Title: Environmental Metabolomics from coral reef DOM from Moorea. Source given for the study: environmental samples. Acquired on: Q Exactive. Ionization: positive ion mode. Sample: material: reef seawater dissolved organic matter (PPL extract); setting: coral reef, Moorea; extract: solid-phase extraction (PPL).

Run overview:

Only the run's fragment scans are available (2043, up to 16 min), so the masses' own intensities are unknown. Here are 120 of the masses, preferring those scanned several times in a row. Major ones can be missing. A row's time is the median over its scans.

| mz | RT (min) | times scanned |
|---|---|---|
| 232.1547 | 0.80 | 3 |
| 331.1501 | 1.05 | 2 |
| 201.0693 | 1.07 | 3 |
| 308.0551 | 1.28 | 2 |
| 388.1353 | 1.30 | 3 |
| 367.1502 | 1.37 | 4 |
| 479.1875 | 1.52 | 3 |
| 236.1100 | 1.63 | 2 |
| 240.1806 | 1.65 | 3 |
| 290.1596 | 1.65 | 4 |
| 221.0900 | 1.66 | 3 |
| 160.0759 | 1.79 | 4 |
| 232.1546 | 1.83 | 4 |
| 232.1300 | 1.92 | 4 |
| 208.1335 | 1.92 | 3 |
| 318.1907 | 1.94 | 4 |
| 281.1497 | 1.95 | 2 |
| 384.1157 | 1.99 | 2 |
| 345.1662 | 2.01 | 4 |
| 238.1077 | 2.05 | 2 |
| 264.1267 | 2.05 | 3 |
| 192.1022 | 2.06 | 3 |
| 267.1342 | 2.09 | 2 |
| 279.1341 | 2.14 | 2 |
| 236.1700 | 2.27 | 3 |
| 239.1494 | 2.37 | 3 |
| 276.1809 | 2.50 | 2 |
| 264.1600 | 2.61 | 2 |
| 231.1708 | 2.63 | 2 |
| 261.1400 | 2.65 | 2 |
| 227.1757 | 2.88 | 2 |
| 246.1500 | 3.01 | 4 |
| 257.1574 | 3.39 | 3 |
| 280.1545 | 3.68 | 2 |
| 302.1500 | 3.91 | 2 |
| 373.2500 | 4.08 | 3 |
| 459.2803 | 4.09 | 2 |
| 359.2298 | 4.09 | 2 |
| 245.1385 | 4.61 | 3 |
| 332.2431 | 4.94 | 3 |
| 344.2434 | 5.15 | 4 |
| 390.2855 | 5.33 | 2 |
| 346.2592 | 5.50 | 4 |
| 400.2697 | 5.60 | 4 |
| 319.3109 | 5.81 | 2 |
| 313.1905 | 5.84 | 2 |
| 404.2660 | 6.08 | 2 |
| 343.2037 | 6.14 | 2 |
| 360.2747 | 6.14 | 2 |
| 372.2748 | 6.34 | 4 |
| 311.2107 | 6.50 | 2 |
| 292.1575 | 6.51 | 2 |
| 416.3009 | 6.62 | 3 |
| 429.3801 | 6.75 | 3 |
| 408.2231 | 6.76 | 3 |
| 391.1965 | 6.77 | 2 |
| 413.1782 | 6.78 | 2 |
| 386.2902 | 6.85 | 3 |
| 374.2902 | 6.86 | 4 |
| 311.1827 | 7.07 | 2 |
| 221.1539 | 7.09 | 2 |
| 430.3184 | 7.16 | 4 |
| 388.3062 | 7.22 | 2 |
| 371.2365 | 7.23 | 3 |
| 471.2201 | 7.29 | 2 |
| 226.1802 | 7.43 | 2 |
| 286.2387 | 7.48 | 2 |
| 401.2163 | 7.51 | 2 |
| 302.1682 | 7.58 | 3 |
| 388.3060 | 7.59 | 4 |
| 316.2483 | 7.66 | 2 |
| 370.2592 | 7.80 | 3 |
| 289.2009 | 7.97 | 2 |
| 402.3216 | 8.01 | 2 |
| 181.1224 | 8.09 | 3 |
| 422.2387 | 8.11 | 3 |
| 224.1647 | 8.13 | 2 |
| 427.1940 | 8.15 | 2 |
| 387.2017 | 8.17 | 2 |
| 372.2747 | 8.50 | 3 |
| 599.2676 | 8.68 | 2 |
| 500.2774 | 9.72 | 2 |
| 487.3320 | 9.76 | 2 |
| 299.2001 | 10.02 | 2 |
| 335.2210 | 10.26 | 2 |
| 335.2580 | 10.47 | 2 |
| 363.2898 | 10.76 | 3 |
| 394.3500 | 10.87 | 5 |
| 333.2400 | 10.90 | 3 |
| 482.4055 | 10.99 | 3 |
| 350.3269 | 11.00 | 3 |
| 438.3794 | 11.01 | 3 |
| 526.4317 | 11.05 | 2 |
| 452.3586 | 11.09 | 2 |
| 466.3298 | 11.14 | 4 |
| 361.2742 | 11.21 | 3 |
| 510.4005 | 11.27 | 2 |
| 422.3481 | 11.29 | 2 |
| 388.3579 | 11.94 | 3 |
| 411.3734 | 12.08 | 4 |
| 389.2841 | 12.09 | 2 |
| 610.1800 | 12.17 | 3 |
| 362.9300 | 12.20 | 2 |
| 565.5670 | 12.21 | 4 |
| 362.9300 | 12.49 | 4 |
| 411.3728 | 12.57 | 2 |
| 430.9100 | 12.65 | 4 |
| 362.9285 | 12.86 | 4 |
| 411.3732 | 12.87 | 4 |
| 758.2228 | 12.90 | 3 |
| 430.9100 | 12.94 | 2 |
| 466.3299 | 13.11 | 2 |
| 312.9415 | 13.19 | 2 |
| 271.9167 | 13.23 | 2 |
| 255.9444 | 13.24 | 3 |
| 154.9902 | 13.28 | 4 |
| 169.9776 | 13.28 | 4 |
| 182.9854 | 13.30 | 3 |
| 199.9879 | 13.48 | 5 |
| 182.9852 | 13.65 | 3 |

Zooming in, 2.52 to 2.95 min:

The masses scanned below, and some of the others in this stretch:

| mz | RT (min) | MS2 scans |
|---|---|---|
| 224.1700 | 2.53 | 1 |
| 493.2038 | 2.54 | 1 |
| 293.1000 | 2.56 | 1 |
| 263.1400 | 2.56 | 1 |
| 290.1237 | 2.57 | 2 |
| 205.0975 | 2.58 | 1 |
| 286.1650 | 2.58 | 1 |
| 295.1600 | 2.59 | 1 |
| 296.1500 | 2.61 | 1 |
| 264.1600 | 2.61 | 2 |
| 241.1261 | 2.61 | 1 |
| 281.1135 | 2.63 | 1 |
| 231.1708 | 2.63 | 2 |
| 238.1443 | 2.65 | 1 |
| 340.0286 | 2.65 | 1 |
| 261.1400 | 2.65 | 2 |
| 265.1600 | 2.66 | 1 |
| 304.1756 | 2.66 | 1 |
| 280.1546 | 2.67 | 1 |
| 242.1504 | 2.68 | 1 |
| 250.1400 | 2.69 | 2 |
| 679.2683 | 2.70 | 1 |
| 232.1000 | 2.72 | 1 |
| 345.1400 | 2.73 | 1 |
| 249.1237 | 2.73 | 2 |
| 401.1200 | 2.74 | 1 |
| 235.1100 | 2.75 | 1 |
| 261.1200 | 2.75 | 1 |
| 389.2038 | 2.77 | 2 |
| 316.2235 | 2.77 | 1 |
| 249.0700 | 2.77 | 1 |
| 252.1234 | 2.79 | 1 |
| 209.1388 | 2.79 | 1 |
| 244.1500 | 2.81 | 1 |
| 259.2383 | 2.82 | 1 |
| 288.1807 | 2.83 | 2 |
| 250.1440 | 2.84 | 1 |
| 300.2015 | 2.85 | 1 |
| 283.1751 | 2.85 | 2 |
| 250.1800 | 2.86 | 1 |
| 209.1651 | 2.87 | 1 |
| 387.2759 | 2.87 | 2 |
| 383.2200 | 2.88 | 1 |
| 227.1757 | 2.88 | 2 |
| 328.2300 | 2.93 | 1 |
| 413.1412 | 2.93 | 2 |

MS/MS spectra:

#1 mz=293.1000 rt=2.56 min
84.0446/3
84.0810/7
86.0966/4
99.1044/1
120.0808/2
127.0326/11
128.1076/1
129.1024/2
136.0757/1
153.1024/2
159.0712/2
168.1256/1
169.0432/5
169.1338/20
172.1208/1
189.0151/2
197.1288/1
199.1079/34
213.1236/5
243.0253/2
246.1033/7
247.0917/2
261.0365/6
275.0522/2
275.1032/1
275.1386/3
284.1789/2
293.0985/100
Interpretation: Low-mass fragments fit 153.1024 C8H13N2O+, 129.1024 C6H13N2O+, 86.0966 C5H12N+, 84.0810 C5H10N+, 84.0446 C4H6NO+. Often a marker: 84.0810 (lysine or pipecolate immonium); isomers are possible.

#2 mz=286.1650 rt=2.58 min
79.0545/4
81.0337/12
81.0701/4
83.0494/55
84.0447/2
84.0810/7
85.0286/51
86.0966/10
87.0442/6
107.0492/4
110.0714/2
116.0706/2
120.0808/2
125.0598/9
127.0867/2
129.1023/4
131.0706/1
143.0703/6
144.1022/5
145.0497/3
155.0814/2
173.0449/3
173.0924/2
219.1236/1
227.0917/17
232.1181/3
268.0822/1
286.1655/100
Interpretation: Level 3: CAR 7:2;O | C14H23NO5 | [M+H]+. Only the carbons, unsaturation and extra oxygens of the chain are known.
Fragment ions: 286.1655 precursor | 232.1181 C10H18NO5+ loss of C4H6 | 227.0917 C11H15O5+ loss of C3H9N | 173.0449 C7H9O5+ | 145.0497 C6H9O4+ | 144.1022 C7H14NO2+ | 143.0703 C7H11O3+ | 125.0598 C7H9O2+ | 116.0706 C5H10NO2+ | 107.0492 C7H7O+ | 87.0442 C4H7O2+ | 86.0966 C5H12N+ | 85.0286 C4H5O2+ | 84.0810 C5H10N+ | 83.0494 C5H7O+ | 81.0701 C6H9+ | 81.0337 C5H5O+ | 79.0545 C6H7+

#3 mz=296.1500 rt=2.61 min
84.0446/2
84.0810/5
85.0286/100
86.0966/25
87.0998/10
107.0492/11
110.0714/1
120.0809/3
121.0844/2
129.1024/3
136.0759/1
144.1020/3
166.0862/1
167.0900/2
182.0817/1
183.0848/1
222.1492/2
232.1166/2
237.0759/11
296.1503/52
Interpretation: The ion is C15H22NO5+. Class: Fatty Acyls.
Fragment ions: 296.1503 precursor | 237.0759 C12H13O5+ loss of C3H9N | 107.0492 C7H7O+ | 86.0966 C5H12N+ | 85.0286 C4H5O2+ | 84.0810 C5H10N+
Chance of each structure for C15H21NO5 [M+H]+: 4-hydroxyphenylacetoylcarnitine, C[N+](C)(C)CC(CC(=O)[O-])OC(=O)Cc1ccc(O)cc1 0.28 | C[N+](C)(C)CC(CC(=O)[O-])OC(=O)Cc1cccc(O)c1 (in silico) 0.03 | not listed 0.69

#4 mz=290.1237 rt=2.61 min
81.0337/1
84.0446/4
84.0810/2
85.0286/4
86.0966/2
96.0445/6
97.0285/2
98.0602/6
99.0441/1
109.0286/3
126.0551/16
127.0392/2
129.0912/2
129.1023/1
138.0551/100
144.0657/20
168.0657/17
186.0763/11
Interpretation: The ion is C12H20NO7+. Class: Organooxygen compounds.
Fragment ions: 186.0763 C8H12NO4+ | 168.0657 C8H10NO3+ | 144.0657 C6H10NO3+ | 138.0551 C7H8NO2+ | 126.0551 C6H8NO2+ | 98.0602 C5H8NO+ | 96.0445 C5H6NO+ | 85.0286 C4H5O2+

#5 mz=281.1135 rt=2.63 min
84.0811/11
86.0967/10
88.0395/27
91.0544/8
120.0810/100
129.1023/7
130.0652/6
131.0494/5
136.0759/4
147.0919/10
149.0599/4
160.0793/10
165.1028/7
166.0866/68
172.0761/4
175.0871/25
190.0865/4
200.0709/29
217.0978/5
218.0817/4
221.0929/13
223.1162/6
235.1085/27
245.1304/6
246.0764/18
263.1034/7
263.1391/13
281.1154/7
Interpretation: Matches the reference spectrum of Asp-Phe. Formula C13H16N2O5, ion [M+H]+, structure NC(CC(=O)O)C(=O)NC(Cc1ccccc1)C(=O)O. Belongs to Carboxylic acids and derivatives.
Fragment ions: 281.1154 precursor | 263.1034 C13H15N2O4+ loss of H2O | 246.0764 C13H12NO4+ loss of H2O + NH3 | 235.1085 C12H15N2O3+ loss of CH2O2 | 221.0929 C11H13N2O3+ (*C(N)C(=O)NC(Cc1ccccc1)C(=O)O) | 218.0817 C12H12NO3+ loss of CH5NO2 | 217.0978 C12H13N2O2+ loss of CH2O2 + H2O | 200.0709 C12H10NO2+ | 190.0865 C11H12NO2+ loss of C2H5NO3 | 175.0871 C10H11N2O+ | 172.0761 C11H10NO+ | 166.0866 C9H12NO2+ (*NC(Cc1ccccc1)C(=O)O) | 149.0599 C9H9O2+ (*C(Cc1ccccc1)C(=O)O) | 147.0919 C9H11N2+ | 131.0494 C9H7O+ | 130.0652 C9H8N+ | 120.0810 C8H10N+ phenylalanine immonium | 91.0544 C7H7+ benzyl/tropylium | 88.0395 C3H6NO2+

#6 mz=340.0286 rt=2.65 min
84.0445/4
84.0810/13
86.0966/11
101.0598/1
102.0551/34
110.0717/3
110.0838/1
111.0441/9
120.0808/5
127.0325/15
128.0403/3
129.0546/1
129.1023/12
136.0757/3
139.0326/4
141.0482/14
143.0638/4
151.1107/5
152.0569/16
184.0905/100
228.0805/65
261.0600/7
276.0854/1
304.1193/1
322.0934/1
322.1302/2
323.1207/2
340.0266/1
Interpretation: Low-mass fragments fit 129.1023 C6H13N2O+, 111.0441 C6H7O2+, 102.0551 C4H8NO2+, 86.0966 C5H12N+, 84.0810 C5H10N+.

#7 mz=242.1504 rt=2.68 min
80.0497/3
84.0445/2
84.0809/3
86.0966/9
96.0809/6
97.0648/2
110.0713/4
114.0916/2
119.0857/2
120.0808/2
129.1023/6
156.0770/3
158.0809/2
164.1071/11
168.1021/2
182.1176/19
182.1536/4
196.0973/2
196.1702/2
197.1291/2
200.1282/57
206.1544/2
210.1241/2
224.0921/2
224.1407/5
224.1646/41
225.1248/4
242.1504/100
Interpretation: Ion C11H20N3O3+, likely [M+H]+ of C11H19N3O3; structure open.
Fragment ions: 242.1504 precursor | 200.1282 C10H18NO3+ loss of CH2N2 | 197.1291 C10H17N2O2+ loss of CH3NO | 182.1176 C10H16NO2+ loss of CH4N2O | 164.1071 C10H14NO+ loss of CH6N2O2 | 156.0770 C6H10N3O2+ loss of C5H10O | 129.1023 C6H13N2O+ | 110.0713 C5H8N3+ | 96.0809 C6H10N+ | 86.0966 C5H12N+ | 84.0809 C5H10N+ | 84.0445 C4H6NO+ | 80.0497 C5H6N+
Chance of each structure for C11H19N3O3 [M+H]+: CC1(O)CC2CNC(=N)NC2(C)C(=O)CC1O 0.11 | CC12CC3CNC(=N)NC3(C)C(O)(CC1O)O2 0.09 | not listed 0.80

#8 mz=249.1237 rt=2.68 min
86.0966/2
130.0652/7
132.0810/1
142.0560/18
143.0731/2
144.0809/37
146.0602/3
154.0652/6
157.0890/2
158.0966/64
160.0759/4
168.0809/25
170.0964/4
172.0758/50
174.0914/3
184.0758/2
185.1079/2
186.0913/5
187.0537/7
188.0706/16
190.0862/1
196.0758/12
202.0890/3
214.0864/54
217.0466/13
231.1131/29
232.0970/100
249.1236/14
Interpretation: Ion C13H17N2O3+, likely [M+H]+ of C13H16N2O3; structure open.
Fragment ions: 249.1236 precursor | 232.0970 C13H14NO3+ loss of NH3 | 231.1131 C13H15N2O2+ loss of H2O | 214.0864 C13H12NO2+ loss of H2O + NH3 | 196.0758 C13H10NO+ loss of 2 H2O + NH3 | 188.0706 C11H10NO2+ loss of C2H7NO | 186.0913 C12H12NO+ loss of CH5NO2 | 172.0758 C11H10NO+ loss of C2H7NO2 | 168.0809 C12H10N+ | 158.0966 C11H12N+ loss of C2H5NO3 | 154.0652 C11H8N+ | 144.0809 C10H10N+ | 130.0652 C9H8N+
Chance of each structure for C13H16N2O3 [M+H]+: 2-amino-3-[2-(2-hydroxyethyl)-1H-indol-3-yl]propanoic acid, NC(Cc1c(CCO)[nH]c2ccccc12)C(=O)O 0.19 | NC(CC12OCCC1Nc1ccccc12)C(=O)O 0.03 | NC(CC12CCOC1Nc1ccccc12)C(=O)O 0.03 | not listed 0.75

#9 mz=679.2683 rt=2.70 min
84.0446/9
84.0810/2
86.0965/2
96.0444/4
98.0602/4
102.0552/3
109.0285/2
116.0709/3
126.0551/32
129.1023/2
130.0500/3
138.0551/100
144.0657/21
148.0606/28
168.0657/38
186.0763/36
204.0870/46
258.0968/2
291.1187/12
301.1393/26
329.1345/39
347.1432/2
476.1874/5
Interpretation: Neutral formula C27H42N4O16 ([M+H]+); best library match (NAG)(anNAM)-Ae, SMILES CC(=O)NC1C(OC2C3COC(O3)C(NC(C)=O)C2OC(C)C(=O)NC(C)C(=O)NC(CCC(=O)O)C(=O)O)OC(CO)C(O)C1O. (Organic acids and derivatives > Carboxylic acids and derivatives).
Fragment ions: 329.1345 C14H21N2O7+ | 301.1393 C13H21N2O6+ | 291.1187 C11H19N2O7+ (*OC(C)C(=O)NC(C)C(=O)NC(CCC(=O)O)C(=O)O) | 258.0968 C11H16NO6+ | 204.0870 C8H14NO5+ HexNAc oxonium | 186.0763 C8H12NO4+ | 168.0657 C8H10NO3+ | 148.0606 C5H10NO4+ (*NC(CCC(=O)O)C(=O)O) | 144.0657 C6H10NO3+ | 138.0551 C7H8NO2+ | 130.0500 C5H8NO3+ | 126.0551 C6H8NO2+ | 116.0709 C5H10NO2+ | 102.0552 C4H8NO2+ | 98.0602 C5H8NO+ | 96.0444 C5H6NO+ | 84.0446 C4H6NO+

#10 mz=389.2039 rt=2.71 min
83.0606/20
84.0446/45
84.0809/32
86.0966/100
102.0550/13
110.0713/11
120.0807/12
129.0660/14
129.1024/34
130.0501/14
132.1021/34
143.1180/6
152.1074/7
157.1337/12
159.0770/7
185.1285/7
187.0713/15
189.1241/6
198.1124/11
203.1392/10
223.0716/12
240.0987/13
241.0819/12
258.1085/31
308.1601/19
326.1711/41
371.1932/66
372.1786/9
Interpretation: Ion C16H29N4O7+, likely [M+H]+ of C16H28N4O7; structure open.
Fragment ions: 371.1932 C16H27N4O6+ loss of H2O | 326.1711 C15H24N3O5+ loss of CH5NO2 | 308.1601 C15H22N3O4+ | 258.1085 C10H16N3O5+ | 241.0819 C10H13N2O5+ | 240.0987 C10H14N3O4+ | 203.1392 C9H19N2O3+ | 198.1124 C10H16NO3+ | 189.1241 C8H17N2O3+ | 187.0713 C7H11N2O4+ | 185.1285 C9H17N2O2+ | 159.0770 C6H11N2O3+ | 157.1337 C8H17N2O+ | 152.1074 C9H14NO+ | 143.1180 C7H15N2O+ | 132.1021 C6H14NO2+ | 130.0501 C5H8NO3+ | 129.1024 C6H13N2O+ | 129.0660 C5H9N2O2+ | 120.0807 C8H10N+ | 110.0713 C5H8N3+ | 102.0550 C4H8NO2+ | 86.0966 C5H12N+ | 84.0809 C5H10N+ | 84.0446 C4H6NO+ | 83.0606 C4H7N2+

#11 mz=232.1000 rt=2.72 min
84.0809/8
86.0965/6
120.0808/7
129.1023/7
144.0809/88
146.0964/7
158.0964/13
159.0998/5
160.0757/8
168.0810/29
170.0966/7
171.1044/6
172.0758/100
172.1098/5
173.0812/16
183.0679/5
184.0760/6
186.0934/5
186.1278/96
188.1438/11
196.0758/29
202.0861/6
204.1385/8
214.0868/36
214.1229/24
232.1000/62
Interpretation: Low-mass fragments fit 86.0965 C5H12N+, 84.0809 C5H10N+.

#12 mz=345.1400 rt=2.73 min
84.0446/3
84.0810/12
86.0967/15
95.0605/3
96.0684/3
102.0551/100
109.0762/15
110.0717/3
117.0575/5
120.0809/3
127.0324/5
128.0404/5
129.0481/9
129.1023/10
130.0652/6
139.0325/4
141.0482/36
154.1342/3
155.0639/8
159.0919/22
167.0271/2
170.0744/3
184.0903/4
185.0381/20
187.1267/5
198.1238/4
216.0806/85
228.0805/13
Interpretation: Low-mass fragments fit 159.0919 C10H11N2+, 130.0652 C9H8N+, 129.1023 C6H13N2O+, 109.0762 C6H9N2+, 102.0551 C4H8NO2+, 86.0967 C5H12N+, 84.0810 C5H10N+. Often a marker: 159.0919 (tryptophan immonium), 86.0967 (leucine or isoleucine immonium); isomers are possible.

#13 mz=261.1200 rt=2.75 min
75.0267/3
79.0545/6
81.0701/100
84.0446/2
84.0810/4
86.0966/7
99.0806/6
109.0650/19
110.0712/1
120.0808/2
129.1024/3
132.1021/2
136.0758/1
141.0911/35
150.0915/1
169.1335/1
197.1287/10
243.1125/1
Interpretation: Low-mass fragments fit 141.0911 C8H13O2+, 109.0650 C7H9O+, 99.0806 C6H11O+, 86.0966 C5H12N+, 81.0701 C6H9+, 79.0545 C6H7+. Formula candidates: C9H17N4O5+, score 0.12.

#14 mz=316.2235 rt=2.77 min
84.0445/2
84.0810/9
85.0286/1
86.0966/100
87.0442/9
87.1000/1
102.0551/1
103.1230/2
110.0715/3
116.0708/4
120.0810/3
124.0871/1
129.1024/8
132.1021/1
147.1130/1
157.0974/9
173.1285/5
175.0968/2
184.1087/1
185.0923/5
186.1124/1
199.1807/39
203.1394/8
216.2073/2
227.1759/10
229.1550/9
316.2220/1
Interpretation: Ion C15H30N3O4+, likely [M+H]+ of C15H29N3O4; structure open.
Fragment ions: 316.2220 precursor | 229.1550 C11H21N2O3+ loss of C4H9NO | 227.1759 C12H23N2O2+ loss of C3H7NO2 | 203.1394 C9H19N2O3+ | 199.1807 C11H23N2O+ | 185.0923 C8H13N2O3+ | 173.1285 C8H17N2O2+ | 157.0974 C7H13N2O2+ | 129.1024 C6H13N2O+ | 116.0708 C5H10NO2+ | 87.0442 C4H7O2+ | 86.0966 C5H12N+ | 84.0810 C5H10N+
Chance of each structure for C15H29N3O4 [M+H]+: Leu-Leu-Ala, CC(C)CC(N)C(=O)NC(CC(C)C)C(=O)NC(C)C(=O)O 0.13 | Leu-Ile-Ala, CCC(C)C(NC(=O)C(N)CC(C)C)C(=O)NC(C)C(=O)O 0.06 | Ile-Leu-Ala, CCC(C)C(N)C(=O)NC(CC(C)C)C(=O)NC(C)C(=O)O 0.05 | Ile-Ile-Ala, CCC(C)C(N)C(=O)NC(C(=O)NC(C)C(=O)O)C(C)CC 0.04 | not listed 0.72

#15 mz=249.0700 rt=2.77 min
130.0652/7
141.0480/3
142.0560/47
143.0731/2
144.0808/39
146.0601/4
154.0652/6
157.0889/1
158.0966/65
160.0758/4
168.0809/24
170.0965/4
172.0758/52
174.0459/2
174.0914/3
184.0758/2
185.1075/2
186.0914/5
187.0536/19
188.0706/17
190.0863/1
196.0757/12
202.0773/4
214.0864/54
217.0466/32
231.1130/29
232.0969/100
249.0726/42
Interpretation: Low-mass fragments fit 158.0966 C11H12N+, 144.0808 C10H10N+, 130.0652 C9H8N+.

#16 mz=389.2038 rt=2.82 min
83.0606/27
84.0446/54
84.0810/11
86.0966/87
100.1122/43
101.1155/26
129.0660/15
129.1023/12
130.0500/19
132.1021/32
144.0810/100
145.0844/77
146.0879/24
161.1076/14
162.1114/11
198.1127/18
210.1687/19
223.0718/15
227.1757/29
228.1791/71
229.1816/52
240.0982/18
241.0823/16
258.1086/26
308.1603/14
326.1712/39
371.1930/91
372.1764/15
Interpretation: Tentative composition C16H29N4O7+.
Fragment ions: 372.1764 C16H26N3O7+ loss of NH3 | 371.1930 C16H27N4O6+ loss of H2O | 326.1712 C15H24N3O5+ loss of CH5NO2 | 308.1603 C15H22N3O4+ | 258.1086 C10H16N3O5+ | 241.0823 C10H13N2O5+ | 240.0982 C10H14N3O4+ | 227.1757 C12H23N2O2+ | 198.1127 C10H16NO3+ | 161.1076 C10H13N2+ | 144.0810 C10H10N+ | 132.1021 C6H14NO2+ | 130.0500 C5H8NO3+ | 129.1023 C6H13N2O+ | 129.0660 C5H9N2O2+ | 100.1122 C6H14N+ | 86.0966 C5H12N+ | 84.0810 C5H10N+ | 84.0446 C4H6NO+ | 83.0606 C4H7N2+
Chance of each structure for C16H28N4O7 [M+H]+: Glu-Gln-Leu, CC(C)CC(NC(=O)C(CCC(N)=O)NC(=O)C(N)CCC(=O)O)C(=O)O 0.06 | Gln-Glu-Ile, CCC(C)C(NC(=O)C(CCC(=O)O)NC(=O)C(N)CCC(N)=O)C(=O)O 0.04 | Gln-Leu-Glu, CC(C)CC(NC(=O)C(N)CCC(N)=O)C(=O)NC(CCC(=O)O)C(=O)O 0.04 | Leu-Gln-Glu, CC(C)CC(N)C(=O)NC(CCC(N)=O)C(=O)NC(CCC(=O)O)C(=O)O 0.04 | not listed 0.82

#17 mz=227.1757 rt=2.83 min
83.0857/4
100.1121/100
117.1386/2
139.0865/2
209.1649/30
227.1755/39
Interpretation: The ion is C12H23N2O2+.
Fragment ions: 227.1755 precursor | 209.1649 C12H21N2O+ loss of H2O | 100.1121 C6H14N+ | 83.0857 C6H11+

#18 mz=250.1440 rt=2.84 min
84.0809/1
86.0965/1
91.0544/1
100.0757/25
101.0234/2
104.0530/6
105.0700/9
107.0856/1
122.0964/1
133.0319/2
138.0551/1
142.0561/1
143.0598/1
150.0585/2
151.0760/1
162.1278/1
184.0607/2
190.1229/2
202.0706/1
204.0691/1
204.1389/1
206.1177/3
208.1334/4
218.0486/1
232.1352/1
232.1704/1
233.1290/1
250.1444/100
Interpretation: The ion is C14H20NO3+.
Fragment ions: 250.1444 precursor | 208.1334 C12H18NO2+ loss of C2H2O | 206.1177 C12H16NO2+ loss of C2H4O | 190.1229 C12H16NO+ loss of C2H4O2 | 162.1278 C11H16N+ loss of C3H4O3 | 107.0856 C8H11+ | 105.0700 C8H9+ | 101.0234 C4H5O3+ | 100.0757 C5H10NO+ | 86.0965 C5H12N+

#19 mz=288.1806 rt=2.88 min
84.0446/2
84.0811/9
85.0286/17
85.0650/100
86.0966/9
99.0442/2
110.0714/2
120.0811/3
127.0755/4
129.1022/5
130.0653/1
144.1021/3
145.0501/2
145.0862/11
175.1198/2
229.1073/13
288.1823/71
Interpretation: The ion is C14H26NO5+.
Fragment ions: 288.1823 precursor | 229.1073 C11H17O5+ loss of C3H9N | 145.0862 C7H13O3+ | 86.0966 C5H12N+ | 85.0650 C5H9O+ | 85.0286 C4H5O2+ | 84.0811 C5H10N+

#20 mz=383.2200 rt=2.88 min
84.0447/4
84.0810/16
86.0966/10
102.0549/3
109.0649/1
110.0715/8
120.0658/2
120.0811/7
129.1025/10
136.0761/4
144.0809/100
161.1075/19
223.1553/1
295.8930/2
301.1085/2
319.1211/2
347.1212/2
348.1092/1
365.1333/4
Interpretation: Low-mass fragments fit 161.1075 C10H13N2+, 144.0809 C10H10N+, 129.1025 C6H13N2O+, 120.0811 C8H10N+, 110.0715 C5H8N3+, 86.0966 C5H12N+, 84.0810 C5H10N+. Often a marker: 84.0810 (lysine or pipecolate immonium); isomers are possible. Formula candidates: C20H27N6O2+, score 0.11.

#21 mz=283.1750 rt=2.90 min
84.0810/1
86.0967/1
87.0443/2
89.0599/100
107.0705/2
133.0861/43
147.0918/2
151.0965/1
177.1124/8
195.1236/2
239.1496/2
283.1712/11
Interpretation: [M+H]+, C12H26O7, OCCOCCOCCOCCOCCOCCO, Hexaethylene glycol [level 2]. Belongs to Organic oxygen compounds / Organooxygen compounds.
Fragment ions: 239.1496 C10H23O6+ loss of C2H4O | 195.1236 C8H19O5+ (*OCCOCCOCCOCCO) | 177.1124 C8H17O4+ (*CCOCCOCCOCCO) | 151.0965 C6H15O4+ (*OCCOCCOCCO) | 133.0861 C6H13O3+ (*CCOCCOCCO) | 89.0599 C4H9O2+ (*CCOCCO) | 87.0443 C4H7O2+

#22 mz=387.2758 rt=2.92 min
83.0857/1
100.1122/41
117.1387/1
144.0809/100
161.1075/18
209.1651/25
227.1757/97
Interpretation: Ion C22H35N4O2+, likely [M+H]+ of C22H34N4O2; structure open. Class: Indoles and derivatives.
Fragment ions: 227.1757 C12H23N2O2+ | 209.1651 C12H21N2O+ | 161.1075 C10H13N2+ | 144.0809 C10H10N+ | 100.1122 C6H14N+

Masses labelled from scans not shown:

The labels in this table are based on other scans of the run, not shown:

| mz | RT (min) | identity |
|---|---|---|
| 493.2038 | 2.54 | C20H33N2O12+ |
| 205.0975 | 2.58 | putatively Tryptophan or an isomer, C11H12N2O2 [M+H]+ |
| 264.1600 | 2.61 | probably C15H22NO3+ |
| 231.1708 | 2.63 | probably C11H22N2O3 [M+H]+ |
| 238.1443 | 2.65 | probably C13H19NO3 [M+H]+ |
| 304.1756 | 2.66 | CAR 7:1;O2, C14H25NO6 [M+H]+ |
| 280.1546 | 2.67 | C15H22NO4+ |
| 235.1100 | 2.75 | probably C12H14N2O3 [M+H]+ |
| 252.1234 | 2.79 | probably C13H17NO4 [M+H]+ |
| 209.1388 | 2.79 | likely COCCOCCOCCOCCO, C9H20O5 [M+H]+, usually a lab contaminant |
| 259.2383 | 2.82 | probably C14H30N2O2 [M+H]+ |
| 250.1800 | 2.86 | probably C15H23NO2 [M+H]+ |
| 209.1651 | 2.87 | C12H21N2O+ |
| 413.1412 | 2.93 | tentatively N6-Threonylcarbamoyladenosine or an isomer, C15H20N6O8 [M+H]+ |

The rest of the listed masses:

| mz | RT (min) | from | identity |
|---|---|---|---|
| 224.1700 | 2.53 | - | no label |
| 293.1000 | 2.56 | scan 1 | no label |
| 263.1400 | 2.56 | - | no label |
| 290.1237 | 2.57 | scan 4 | C12H20NO7+ |
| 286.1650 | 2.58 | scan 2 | CAR 7:2;O, C14H23NO5 [M+H]+ |
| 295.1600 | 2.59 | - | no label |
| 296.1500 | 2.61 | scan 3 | C15H22NO5+ |
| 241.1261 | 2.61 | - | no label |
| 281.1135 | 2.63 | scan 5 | putatively Asp-Phe, C13H16N2O5 [M+H]+ |
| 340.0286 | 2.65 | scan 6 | no label |
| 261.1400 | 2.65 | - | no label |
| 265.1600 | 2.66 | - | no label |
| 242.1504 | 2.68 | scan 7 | probably C11H19N3O3 [M+H]+ |
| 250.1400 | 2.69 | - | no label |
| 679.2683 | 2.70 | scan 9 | putatively (NAG)(anNAM)-Ae, C27H42N4O16 [M+H]+ |
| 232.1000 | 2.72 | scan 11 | no label |
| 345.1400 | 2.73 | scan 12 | no label |
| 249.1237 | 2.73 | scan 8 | probably C13H16N2O3 [M+H]+ |
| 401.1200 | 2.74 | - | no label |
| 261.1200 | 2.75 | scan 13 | no label |
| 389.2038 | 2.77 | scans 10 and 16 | probably C16H28N4O7 [M+H]+ |
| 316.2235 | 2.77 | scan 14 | probably C15H29N3O4 [M+H]+ |
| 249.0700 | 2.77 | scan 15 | no label |
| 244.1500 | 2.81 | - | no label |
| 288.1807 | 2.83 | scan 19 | C14H26NO5+ |
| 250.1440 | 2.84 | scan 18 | C14H20NO3+ |
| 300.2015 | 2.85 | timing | probably [M+NH4]+ of the molecule that gives 283.1751 (putatively Hexaethylene glycol), usually a lab contaminant |
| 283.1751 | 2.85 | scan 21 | putatively Hexaethylene glycol, C12H26O7 [M+H]+, usually a lab contaminant |
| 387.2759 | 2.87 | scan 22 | probably C22H34N4O2 [M+H]+ |
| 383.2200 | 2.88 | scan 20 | no label |
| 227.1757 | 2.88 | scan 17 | C12H23N2O2+ |
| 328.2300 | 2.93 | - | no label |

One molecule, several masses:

- At 2.85 min, 2 masses probably come from one molecule, putatively Hexaethylene glycol (C12H26O7), usually a lab contaminant: 283.1751 [M+H]+ and 300.2015 [M+NH4]+.